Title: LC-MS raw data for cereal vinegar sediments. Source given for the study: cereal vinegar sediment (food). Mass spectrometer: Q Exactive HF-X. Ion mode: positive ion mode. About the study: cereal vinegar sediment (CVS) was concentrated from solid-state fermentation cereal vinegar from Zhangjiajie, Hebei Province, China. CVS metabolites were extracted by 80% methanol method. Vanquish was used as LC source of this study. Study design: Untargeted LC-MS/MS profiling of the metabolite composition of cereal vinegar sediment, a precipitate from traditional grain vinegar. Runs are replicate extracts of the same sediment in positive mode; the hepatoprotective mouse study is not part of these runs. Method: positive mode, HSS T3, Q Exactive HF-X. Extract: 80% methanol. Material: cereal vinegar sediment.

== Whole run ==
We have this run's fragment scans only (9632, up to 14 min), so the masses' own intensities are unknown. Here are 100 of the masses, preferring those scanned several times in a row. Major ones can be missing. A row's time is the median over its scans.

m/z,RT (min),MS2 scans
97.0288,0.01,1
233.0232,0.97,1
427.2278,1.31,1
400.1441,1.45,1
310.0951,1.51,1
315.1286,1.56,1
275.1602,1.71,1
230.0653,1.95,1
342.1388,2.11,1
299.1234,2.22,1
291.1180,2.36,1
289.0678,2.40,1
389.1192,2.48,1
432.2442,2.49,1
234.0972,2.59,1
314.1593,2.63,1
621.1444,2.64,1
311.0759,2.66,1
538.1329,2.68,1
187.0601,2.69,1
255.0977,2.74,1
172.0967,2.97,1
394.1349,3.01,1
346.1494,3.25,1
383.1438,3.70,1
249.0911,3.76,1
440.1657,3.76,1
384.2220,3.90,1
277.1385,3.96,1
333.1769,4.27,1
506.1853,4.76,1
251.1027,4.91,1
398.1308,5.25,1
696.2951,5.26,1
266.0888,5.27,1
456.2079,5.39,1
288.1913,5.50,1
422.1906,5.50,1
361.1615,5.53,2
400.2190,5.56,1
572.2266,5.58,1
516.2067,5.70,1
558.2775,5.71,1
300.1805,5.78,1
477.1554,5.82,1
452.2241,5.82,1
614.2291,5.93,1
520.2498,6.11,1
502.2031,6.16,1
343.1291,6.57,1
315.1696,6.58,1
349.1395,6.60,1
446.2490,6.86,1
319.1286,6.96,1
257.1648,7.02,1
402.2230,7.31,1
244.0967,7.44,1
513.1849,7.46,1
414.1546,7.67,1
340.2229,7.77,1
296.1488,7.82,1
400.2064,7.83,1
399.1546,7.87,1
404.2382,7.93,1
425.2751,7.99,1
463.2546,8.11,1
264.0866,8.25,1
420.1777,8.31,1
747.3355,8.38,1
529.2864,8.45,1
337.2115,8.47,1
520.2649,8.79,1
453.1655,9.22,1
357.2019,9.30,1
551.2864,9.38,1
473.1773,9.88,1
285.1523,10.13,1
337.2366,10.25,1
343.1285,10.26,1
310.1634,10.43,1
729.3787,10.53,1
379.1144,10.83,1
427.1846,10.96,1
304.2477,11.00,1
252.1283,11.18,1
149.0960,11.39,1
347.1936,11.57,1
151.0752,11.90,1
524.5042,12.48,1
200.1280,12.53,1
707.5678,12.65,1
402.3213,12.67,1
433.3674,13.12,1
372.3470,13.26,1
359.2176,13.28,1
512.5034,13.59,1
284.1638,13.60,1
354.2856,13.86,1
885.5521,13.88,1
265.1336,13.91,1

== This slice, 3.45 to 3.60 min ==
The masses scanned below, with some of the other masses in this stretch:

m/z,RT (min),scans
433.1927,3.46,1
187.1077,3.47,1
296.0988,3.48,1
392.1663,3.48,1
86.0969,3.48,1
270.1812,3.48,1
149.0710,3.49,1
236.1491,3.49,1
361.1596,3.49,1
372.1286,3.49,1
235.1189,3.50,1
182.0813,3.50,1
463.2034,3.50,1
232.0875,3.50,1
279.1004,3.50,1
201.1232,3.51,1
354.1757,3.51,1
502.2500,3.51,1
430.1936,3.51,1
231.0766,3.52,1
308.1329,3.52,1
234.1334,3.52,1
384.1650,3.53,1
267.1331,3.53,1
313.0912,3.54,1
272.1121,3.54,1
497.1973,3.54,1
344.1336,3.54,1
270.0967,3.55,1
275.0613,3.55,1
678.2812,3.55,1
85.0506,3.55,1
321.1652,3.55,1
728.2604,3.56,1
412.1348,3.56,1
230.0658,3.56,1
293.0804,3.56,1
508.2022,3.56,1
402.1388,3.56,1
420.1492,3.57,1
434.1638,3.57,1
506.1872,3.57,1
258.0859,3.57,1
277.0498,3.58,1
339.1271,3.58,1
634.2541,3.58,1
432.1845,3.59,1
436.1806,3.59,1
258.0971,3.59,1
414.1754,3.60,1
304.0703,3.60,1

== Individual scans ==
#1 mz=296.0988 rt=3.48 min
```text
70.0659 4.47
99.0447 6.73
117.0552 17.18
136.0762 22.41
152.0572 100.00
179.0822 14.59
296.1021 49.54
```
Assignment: Ion C11H14N5O5+, likely [M+H]+ of C11H13N5O5; structure open. (p = 0.84).
Peak assignments: 296.1021 C11H14N5O5+ (precursor) | 179.0822 C9H11N2O2+ (C2H3N3O3 lost) | 152.0572 C5H6N5O+ (C6H8O4 lost) | 136.0762 C8H10NO+ (C3H4N4O4 lost) | 117.0552 C5H9O3+ (C6H5N5O2 lost) | 99.0447 C5H7O2+ (C6H7N5O3 lost) | 70.0659 C4H8N+

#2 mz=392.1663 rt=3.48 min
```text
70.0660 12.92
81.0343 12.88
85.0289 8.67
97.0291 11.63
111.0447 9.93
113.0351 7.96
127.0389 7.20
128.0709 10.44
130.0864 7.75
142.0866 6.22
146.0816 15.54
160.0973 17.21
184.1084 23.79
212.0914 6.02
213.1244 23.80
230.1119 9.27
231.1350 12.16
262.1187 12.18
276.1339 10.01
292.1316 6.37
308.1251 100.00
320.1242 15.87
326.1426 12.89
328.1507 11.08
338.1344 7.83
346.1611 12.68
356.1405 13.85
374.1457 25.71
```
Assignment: Ranked ion formulas (unconfirmed): C15H26N3O9+ 0.80. The first would be C15H25N3O9 as [M+H]+. Under C15H26N3O9+: fragments: 328.1507 C14H22N3O6+, 308.1251 C14H18N3O5+, 231.1350 C10H19N2O4+, 213.1244 C10H17N2O3+, 184.1084 C8H14N3O2+, 160.0973 C7H14NO3+, 146.0816 C6H12NO3+, 142.0866 C7H12NO2+, 130.0864 C6H12NO2+, 128.0709 C6H10NO2+, 127.0389 C6H7O3+, 113.0351 C4H5N2O2+, 111.0447 C6H7O2+, 97.0291 C5H5O2+, 85.0289 C4H5O2+, 81.0343 C5H5O+, 70.0660 C4H8N+.

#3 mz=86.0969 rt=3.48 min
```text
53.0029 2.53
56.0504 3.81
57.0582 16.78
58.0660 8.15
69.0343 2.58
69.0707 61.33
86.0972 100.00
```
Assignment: Precursor loses NH3 to 69.0707, C2H4 to 58.0660. Fragments with one fitting formula: 69.0707 C5H9+.

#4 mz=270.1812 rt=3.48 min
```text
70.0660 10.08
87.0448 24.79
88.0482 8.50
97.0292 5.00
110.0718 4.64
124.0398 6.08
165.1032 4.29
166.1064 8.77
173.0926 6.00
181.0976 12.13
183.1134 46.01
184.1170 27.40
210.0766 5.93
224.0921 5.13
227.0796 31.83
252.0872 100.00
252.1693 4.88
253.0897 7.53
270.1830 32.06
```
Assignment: Fragments with one fitting formula: 173.0926 C7H13N2O3+, 124.0398 C6H6NO2+, 97.0292 C5H5O2+, 87.0448 C4H7O2+, 70.0660 C4H8N+.

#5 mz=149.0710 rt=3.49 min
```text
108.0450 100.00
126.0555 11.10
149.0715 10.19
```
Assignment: Ion formula C8H9N2O+; adduct and structure open. (p = 1.00).
Peak assignments: 149.0715 C8H9N2O+ (precursor) | 108.0450 C6H6NO+ (C2H3N lost)

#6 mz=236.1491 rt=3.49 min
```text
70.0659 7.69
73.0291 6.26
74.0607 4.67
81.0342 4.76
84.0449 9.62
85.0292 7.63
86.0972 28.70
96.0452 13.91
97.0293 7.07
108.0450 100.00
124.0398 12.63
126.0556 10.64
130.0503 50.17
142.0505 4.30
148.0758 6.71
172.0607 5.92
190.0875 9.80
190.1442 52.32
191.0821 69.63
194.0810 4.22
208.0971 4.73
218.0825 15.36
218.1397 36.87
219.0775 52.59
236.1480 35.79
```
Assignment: Ion C10H22NO5+, likely [M+H]+ of C10H21NO5; structure open. (p = 0.98).
Ranked candidates for C10H21NO5 [M+H]+: 0.07 CC(C)CC(NCC(O)C(O)CO)C(=O)O | 0.03 2-(butylamino)-3,4,5,6-tetrahydroxyhexanal, CCCCNC(C=O)C(O)C(O)C(O)CO | 0.90 none of these
Peak assignments: 236.1480 C10H22NO5+ (precursor) | 218.1397 C10H20NO4+ (H2O lost) | 190.1442 C9H20NO3+ (CH2O2 lost) | 148.0758 C9H10NO+ | 126.0556 C6H8NO2+ | 124.0398 C6H6NO2+ | 108.0450 C6H6NO+ | 97.0293 C5H5O2+ | 96.0452 C5H6NO+ | 86.0972 C5H12N+ (C5H10O5 lost) | 85.0292 C4H5O2+ | 84.0449 C4H6NO+ | 81.0342 C5H5O+ | 74.0607 C3H8NO+ (C7H14O4 lost) | 73.0291 C3H5O2+ (C7H17NO3 lost) | 70.0659 C4H8N+ (C6H14O5 lost)

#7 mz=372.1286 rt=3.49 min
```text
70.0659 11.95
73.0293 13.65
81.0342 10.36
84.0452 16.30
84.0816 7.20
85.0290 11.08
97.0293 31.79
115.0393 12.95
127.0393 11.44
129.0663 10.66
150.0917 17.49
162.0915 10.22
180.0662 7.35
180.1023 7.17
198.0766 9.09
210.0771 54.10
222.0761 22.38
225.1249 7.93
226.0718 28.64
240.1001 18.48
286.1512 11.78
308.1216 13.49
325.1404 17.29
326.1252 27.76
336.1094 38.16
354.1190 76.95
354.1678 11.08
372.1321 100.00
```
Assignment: Ion C16H22NO9+, likely [M+H]+ of C16H21NO9; structure open. (p = 0.89).
Peak assignments: 372.1321 C16H22NO9+ (precursor) | 354.1190 C16H20NO8+ (H2O lost) | 336.1094 C16H18NO7+ (2 H2O lost) | 326.1252 C15H20NO7+ (CH2O2 lost) | 240.1001 C12H16O5+• | 226.0718 C10H12NO5+ (C6H10O4 lost) | 222.0761 C11H12NO4+ (C5H10O5 lost) | 210.0771 C10H12NO4+ (C6H10O5 lost) | 198.0766 C9H12NO4+ (C7H10O5 lost) | 180.1023 C10H14NO2+ (C6H8O7 lost) | 180.0662 C9H10NO3+ (C7H12O6 lost) | 162.0915 C10H12NO+ | 150.0917 C9H12NO+ | 127.0393 C6H7O3+ | 115.0393 C5H7O3+ | 97.0293 C5H5O2+ | 85.0290 C4H5O2+ | 84.0816 C5H10N+ | 84.0452 C4H6NO+ | 81.0342 C5H5O+ | 73.0293 C3H5O2+ | 70.0659 C4H8N+

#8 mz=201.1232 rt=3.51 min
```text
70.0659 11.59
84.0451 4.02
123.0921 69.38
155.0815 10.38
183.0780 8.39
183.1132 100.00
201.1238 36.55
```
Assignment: Ion formula C9H17N2O3+; adduct and structure open. (p = 1.00).
Peak assignments: 201.1238 C9H17N2O3+ (precursor) | 183.1132 C9H15N2O2+ (H2O lost) | 155.0815 C7H11N2O2+ (C2H6O lost) | 123.0921 C7H11N2+ (C2H6O3 lost) | 84.0451 C4H6NO+ (C5H11NO2 lost) | 70.0659 C4H8N+ (C5H9NO3 lost)

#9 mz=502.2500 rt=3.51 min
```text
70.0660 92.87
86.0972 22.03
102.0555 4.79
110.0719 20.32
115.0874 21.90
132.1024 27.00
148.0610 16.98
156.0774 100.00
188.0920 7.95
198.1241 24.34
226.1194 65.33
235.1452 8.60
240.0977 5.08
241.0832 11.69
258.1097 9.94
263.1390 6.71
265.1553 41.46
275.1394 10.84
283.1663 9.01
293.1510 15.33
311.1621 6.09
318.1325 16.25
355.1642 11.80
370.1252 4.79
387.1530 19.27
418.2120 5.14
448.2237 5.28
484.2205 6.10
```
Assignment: Ion C21H36N5O9+, likely [M+H]+ of C21H35N5O9; structure open. (p = 0.97).
Peak assignments: 387.1530 C15H23N4O8+ (C6H13NO lost) | 370.1252 C15H20N3O8+ (C6H16N2O lost) | 355.1642 C17H25NO7+• | 318.1325 C14H22O8+• | 311.1621 C15H23N2O5+ (C6H13N3O4 lost) | 293.1510 C15H21N2O4+ | 283.1663 C14H23N2O4+ | 275.1394 C15H19N2O3+ | 265.1553 C14H21N2O3+ | 258.1097 C10H16N3O5+ | 241.0832 C10H13N2O5+ | 235.1452 C13H19N2O2+ | 226.1194 C10H16N3O3+ | 198.1241 C9H16N3O2+ | 188.0920 C8H14NO4+ | 156.0774 C6H10N3O2+ | 148.0610 C5H10NO4+ | 132.1024 C6H14NO2+ | 115.0874 C5H11N2O+ | 110.0719 C5H8N3+ | 102.0555 C4H8NO2+ | 86.0972 C5H12N+ | 70.0660 C4H8N+

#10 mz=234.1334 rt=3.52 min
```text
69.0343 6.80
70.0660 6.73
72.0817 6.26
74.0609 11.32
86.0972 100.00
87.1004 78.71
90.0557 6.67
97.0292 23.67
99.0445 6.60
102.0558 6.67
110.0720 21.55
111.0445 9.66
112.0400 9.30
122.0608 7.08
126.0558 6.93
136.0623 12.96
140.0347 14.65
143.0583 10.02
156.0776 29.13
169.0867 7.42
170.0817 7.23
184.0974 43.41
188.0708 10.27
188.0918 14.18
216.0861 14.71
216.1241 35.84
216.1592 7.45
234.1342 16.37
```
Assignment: Ion C10H20NO5+, likely [M+H]+ of C10H19NO5; structure open. (p = 0.76). Class: Carboxylic acids and derivatives.
Peak assignments: 234.1342 C10H20NO5+ (precursor) | 216.1241 C10H18NO4+ (H2O lost) | 188.0918 C8H14NO4+ (C2H6O lost) | 184.0974 C9H14NO3+ | 170.0817 C8H12NO3+ | 169.0867 C9H13O3+ | 126.0558 C6H8NO2+ | 122.0608 C7H8NO+ | 112.0400 C5H6NO2+ | 111.0445 C6H7O2+ | 102.0558 C4H8NO2+ (C6H12O3 lost) | 99.0445 C5H7O2+ (C5H13NO3 lost) | 97.0292 C5H5O2+ | 90.0557 C3H8NO2+ (C7H12O3 lost) | 86.0972 C5H12N+ (C5H8O5 lost) | 74.0609 C3H8NO+ (C7H12O4 lost) | 72.0817 C4H10N+ (C6H10O5 lost) | 70.0660 C4H8N+ (C6H12O5 lost) | 69.0343 C4H5O+ (C6H15NO4 lost)

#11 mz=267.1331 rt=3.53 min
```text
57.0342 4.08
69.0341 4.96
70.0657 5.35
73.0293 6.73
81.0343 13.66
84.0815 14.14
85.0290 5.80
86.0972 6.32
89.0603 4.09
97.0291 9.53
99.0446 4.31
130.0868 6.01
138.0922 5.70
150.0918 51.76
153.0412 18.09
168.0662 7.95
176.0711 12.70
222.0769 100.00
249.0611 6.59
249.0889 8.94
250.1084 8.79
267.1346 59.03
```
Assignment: Ion formula C13H19N2O4+; adduct and structure open. (p = 0.96).
Peak assignments: 267.1346 C13H19N2O4+ (precursor) | 250.1084 C13H16NO4+ (NH3 lost) | 222.0769 C11H12NO4+ (C2H7N lost) | 176.0711 C10H10NO2+ (C3H9NO2 lost) | 168.0662 C8H10NO3+ (C5H9NO lost) | 150.0918 C9H12NO+ (C4H7NO3 lost) | 138.0922 C8H12NO+ (C5H7NO3 lost) | 130.0868 C6H12NO2+ (C7H7NO2 lost) | 99.0446 C5H7O2+ (C8H12N2O2 lost) | 97.0291 C5H5O2+ (C8H14N2O2 lost) | 89.0603 C4H9O2+ (C9H10N2O2 lost) | 86.0972 C5H12N+ (C8H7NO4 lost) | 85.0290 C4H5O2+ (C9H14N2O2 lost) | 84.0815 C5H10N+ (C8H9NO4 lost) | 81.0343 C5H5O+ (C8H14N2O3 lost) | 73.0293 C3H5O2+ (C10H14N2O2 lost) | 70.0657 C4H8N+ (C9H11NO4 lost) | 69.0341 C4H5O+ (C9H14N2O3 lost) | 57.0342 C3H5O+

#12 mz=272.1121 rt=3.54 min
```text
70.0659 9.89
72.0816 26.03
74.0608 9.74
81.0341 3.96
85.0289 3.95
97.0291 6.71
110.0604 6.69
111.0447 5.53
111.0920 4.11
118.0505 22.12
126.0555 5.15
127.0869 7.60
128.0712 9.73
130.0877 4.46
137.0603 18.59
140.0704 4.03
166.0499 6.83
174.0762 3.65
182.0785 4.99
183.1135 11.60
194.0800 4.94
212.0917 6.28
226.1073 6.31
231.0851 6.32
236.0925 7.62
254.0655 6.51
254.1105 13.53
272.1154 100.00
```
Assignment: Ion C12H18NO6+, likely [M+H]+ of C12H17NO6; structure open. (p = 0.93).
Peak assignments: 272.1154 C12H18NO6+ (precursor) | 236.0925 C12H14NO4+ (2 H2O lost) | 212.0917 C10H14NO4+ (C2H4O2 lost) | 174.0762 C7H12NO4+ (C5H6O2 lost) | 166.0499 C8H8NO3+ (C4H10O3 lost) | 140.0704 C7H10NO2+ (C5H8O4 lost) | 137.0603 C8H9O2+ (C4H9NO4 lost) | 130.0877 C6H12NO2+ (C6H6O4 lost) | 128.0712 C6H10NO2+ (C6H8O4 lost) | 126.0555 C6H8NO2+ (C6H10O4 lost) | 118.0505 C4H8NO3+ (C8H10O3 lost) | 111.0447 C6H7O2+ (C6H11NO4 lost) | 110.0604 C6H8NO+ (C6H10O5 lost) | 97.0291 C5H5O2+ (C7H13NO4 lost) | 85.0289 C4H5O2+ (C8H13NO4 lost) | 81.0341 C5H5O+ (C7H13NO5 lost) | 74.0608 C3H8NO+ (C9H10O5 lost) | 72.0816 C4H10N+ | 70.0659 C4H8N+

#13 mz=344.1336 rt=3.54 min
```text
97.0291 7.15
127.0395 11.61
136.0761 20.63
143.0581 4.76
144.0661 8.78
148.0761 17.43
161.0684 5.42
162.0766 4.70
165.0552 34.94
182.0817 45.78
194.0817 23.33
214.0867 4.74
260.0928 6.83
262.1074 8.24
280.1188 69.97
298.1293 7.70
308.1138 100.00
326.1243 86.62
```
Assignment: Ion formula C15H22NO8+; adduct and structure open. (p = 1.00). Class: Carboxylic acids and derivatives.
Peak assignments: 326.1243 C15H20NO7+ (H2O lost) | 308.1138 C15H18NO6+ (2 H2O lost) | 298.1293 C14H20NO6+ (CH2O2 lost) | 280.1188 C14H18NO5+ (CH2O2 + H2O lost) | 260.0928 C14H14NO4+ | 214.0867 C13H12NO2+ | 194.0817 C10H12NO3+ (C5H10O5 lost) | 182.0817 C9H12NO3+ (C6H10O5 lost) | 165.0552 C9H9O3+ (C6H13NO5 lost) | 162.0766 C6H12NO4+ (C9H10O4 lost) | 148.0761 C9H10NO+ (C6H12O7 lost) | 144.0661 C6H10NO3+ | 136.0761 C8H10NO+ | 127.0395 C6H7O3+ | 97.0291 C5H5O2+

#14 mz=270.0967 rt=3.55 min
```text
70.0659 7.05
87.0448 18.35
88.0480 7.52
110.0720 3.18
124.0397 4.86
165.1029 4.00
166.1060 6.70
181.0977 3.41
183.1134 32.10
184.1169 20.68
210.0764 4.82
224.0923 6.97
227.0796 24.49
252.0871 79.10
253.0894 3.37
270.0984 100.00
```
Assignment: Ion C12H16NO6+, likely [M+H]+ of C12H15NO6; structure open. (p = 0.98). Class: Carboxylic acids and derivatives.
Peak assignments: 270.0984 C12H16NO6+ (precursor) | 252.0871 C12H14NO5+ (H2O lost) | 227.0796 C10H13NO5+• | 224.0923 C11H14NO4+ (CH2O2 lost) | 210.0764 C10H12NO4+ (C2H4O2 lost) | 124.0397 C6H6NO2+ (C6H10O4 lost) | 87.0448 C4H7O2+ (C8H9NO4 lost) | 70.0659 C4H8N+

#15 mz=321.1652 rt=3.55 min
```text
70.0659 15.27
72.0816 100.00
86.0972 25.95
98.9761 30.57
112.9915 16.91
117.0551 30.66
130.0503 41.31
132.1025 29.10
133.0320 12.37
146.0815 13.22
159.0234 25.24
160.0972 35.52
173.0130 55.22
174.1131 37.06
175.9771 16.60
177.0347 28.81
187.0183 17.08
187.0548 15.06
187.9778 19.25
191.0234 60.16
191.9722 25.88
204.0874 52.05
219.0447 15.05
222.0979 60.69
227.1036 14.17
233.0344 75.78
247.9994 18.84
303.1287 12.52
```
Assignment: Fragments with one fitting formula: 174.1131 C8H16NO3+, 160.0972 C7H14NO3+, 146.0815 C6H12NO3+, 132.1025 C6H14NO2+, 130.0503 C5H8NO3+, 117.0551 C5H9O3+, 86.0972 C5H12N+, 72.0816 C4H10N+, 70.0659 C4H8N+.

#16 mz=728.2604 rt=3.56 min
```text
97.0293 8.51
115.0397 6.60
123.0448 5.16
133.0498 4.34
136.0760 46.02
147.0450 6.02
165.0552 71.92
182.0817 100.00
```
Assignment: Formula only (level 4): ion C29H46NO20+; adduct uncertain.
Peak assignments: 182.0817 C9H12NO3+ | 165.0552 C9H9O3+ | 147.0450 C9H7O2+ | 133.0498 C5H9O4+ | 123.0448 C7H7O2+ | 115.0397 C5H7O3+ | 97.0293 C5H5O2+

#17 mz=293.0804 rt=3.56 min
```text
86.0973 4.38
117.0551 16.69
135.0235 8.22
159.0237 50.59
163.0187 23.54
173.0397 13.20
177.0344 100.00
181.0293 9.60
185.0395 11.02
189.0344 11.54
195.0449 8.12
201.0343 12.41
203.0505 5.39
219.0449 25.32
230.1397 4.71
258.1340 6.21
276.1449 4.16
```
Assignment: Best ion formula, uncertain: C18H13O4+. (p = 0.87).
Peak assignments: 195.0449 C13H7O2+ (C5H6O2 lost)

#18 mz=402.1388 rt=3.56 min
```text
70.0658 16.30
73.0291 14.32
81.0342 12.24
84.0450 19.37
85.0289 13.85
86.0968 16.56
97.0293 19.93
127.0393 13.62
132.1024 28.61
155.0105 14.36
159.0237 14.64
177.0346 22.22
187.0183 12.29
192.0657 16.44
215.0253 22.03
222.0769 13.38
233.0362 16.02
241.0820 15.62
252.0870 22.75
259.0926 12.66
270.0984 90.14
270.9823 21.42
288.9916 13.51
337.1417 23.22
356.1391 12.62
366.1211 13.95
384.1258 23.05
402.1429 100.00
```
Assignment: Ion formula C17H24NO10+; adduct and structure open. Another ion of the same compound would help confirm this. (p = 0.95).
Peak assignments: 402.1429 C17H24NO10+ (precursor) | 366.1211 C17H20NO8+ (2 H2O lost) | 270.0984 C12H16NO6+ (C5H8O4 lost) | 252.0870 C12H14NO5+ (C5H10O5 lost) | 222.0769 C11H12NO4+ (C6H12O6 lost) | 192.0657 C10H10NO3+ | 132.1024 C6H14NO2+ | 127.0393 C6H7O3+ | 97.0293 C5H5O2+ | 86.0968 C5H12N+ | 85.0289 C4H5O2+ | 84.0450 C4H6NO+ | 81.0342 C5H5O+ | 73.0291 C3H5O2+ | 70.0658 C4H8N+

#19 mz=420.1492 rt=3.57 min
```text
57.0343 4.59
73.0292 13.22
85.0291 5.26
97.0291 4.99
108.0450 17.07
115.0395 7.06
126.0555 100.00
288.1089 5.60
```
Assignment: Level 3: related to the [M+H]+ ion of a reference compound, Cc1occc(=O)c1OC1OC(COC2OCC(O)(CO)C2O)C(O)C(O)C1O, with +HN -O (-0.9840 Da). 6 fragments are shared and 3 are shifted. Ion C17H26NO11+, neutral C17H25NO11. Likely change: O replaced by NH (such as acid to amide). The scaffold is a hypothesis.
Peak assignments: 288.1089 C12H18NO7+ (C5H8O4 lost) | 126.0555 C6H8NO2+ | 115.0395 C5H7O3+ | 108.0450 C6H6NO+ | 97.0291 C5H5O2+ | 85.0291 C4H5O2+ | 57.0343 C3H5O+

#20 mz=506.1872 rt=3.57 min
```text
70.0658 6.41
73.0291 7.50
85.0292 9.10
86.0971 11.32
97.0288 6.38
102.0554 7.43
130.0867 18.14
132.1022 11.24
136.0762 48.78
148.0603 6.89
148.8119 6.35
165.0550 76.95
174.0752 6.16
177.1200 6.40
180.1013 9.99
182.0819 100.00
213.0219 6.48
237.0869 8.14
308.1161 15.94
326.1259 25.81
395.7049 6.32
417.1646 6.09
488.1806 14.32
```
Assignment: Precursor loses C6H12O6 to 326.1259, C12H20O10 to 182.0819. Fragments with one fitting formula: 136.0762 C8H10NO+, 132.1022 C6H14NO2+, 130.0867 C6H12NO2+, 102.0554 C4H8NO2+, 97.0288 C5H5O2+, 86.0971 C5H12N+, 85.0292 C4H5O2+, 73.0291 C3H5O2+, 70.0658 C4H8N+.

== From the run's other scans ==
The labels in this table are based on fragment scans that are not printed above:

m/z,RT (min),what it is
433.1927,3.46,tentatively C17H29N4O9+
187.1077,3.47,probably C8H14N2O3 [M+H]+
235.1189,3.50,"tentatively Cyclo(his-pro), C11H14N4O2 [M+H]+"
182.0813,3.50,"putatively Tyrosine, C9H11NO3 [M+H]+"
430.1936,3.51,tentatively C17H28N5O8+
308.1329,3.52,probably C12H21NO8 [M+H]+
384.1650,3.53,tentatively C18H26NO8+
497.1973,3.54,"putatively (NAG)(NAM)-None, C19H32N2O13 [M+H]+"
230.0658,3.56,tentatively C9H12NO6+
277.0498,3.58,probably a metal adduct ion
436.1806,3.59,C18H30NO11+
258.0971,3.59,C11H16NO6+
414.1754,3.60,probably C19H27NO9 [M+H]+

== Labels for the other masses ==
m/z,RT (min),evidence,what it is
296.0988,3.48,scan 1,probably C11H13N5O5 [M+H]+
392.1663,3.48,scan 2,unknown
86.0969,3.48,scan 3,unknown
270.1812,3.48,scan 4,unknown
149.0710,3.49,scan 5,C8H9N2O+
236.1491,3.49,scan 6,probably C10H21NO5 [M+H]+
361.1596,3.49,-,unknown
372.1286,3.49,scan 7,probably C16H21NO9 [M+H]+
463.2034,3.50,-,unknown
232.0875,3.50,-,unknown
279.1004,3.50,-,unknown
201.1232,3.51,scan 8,C9H17N2O3+
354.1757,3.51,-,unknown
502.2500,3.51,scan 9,probably C21H35N5O9 [M+H]+
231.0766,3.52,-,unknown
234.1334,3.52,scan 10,probably C10H19NO5 [M+H]+
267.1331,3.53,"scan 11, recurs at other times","C13H19N2O4+ (perhaps background, or a peak's tail)"
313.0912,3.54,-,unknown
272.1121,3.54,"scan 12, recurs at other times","probably C12H17NO6 [M+H]+ (perhaps background, or a peak's tail)"
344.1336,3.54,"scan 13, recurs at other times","C15H22NO8+ (perhaps background, or a peak's tail)"
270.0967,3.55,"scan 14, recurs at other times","probably C12H15NO6 [M+H]+ (perhaps background, or a peak's tail)"
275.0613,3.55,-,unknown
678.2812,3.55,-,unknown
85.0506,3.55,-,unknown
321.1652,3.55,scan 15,unknown
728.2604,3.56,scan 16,C29H46NO20+
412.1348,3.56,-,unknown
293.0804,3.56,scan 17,tentatively C18H13O4+
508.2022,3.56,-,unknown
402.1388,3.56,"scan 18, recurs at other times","probably C17H24NO10+ (perhaps background, or a peak's tail)"
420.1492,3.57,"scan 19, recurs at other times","probably C17H25NO11 [M+H]+ (perhaps background, or a peak's tail)"
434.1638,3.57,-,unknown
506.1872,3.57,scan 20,unknown
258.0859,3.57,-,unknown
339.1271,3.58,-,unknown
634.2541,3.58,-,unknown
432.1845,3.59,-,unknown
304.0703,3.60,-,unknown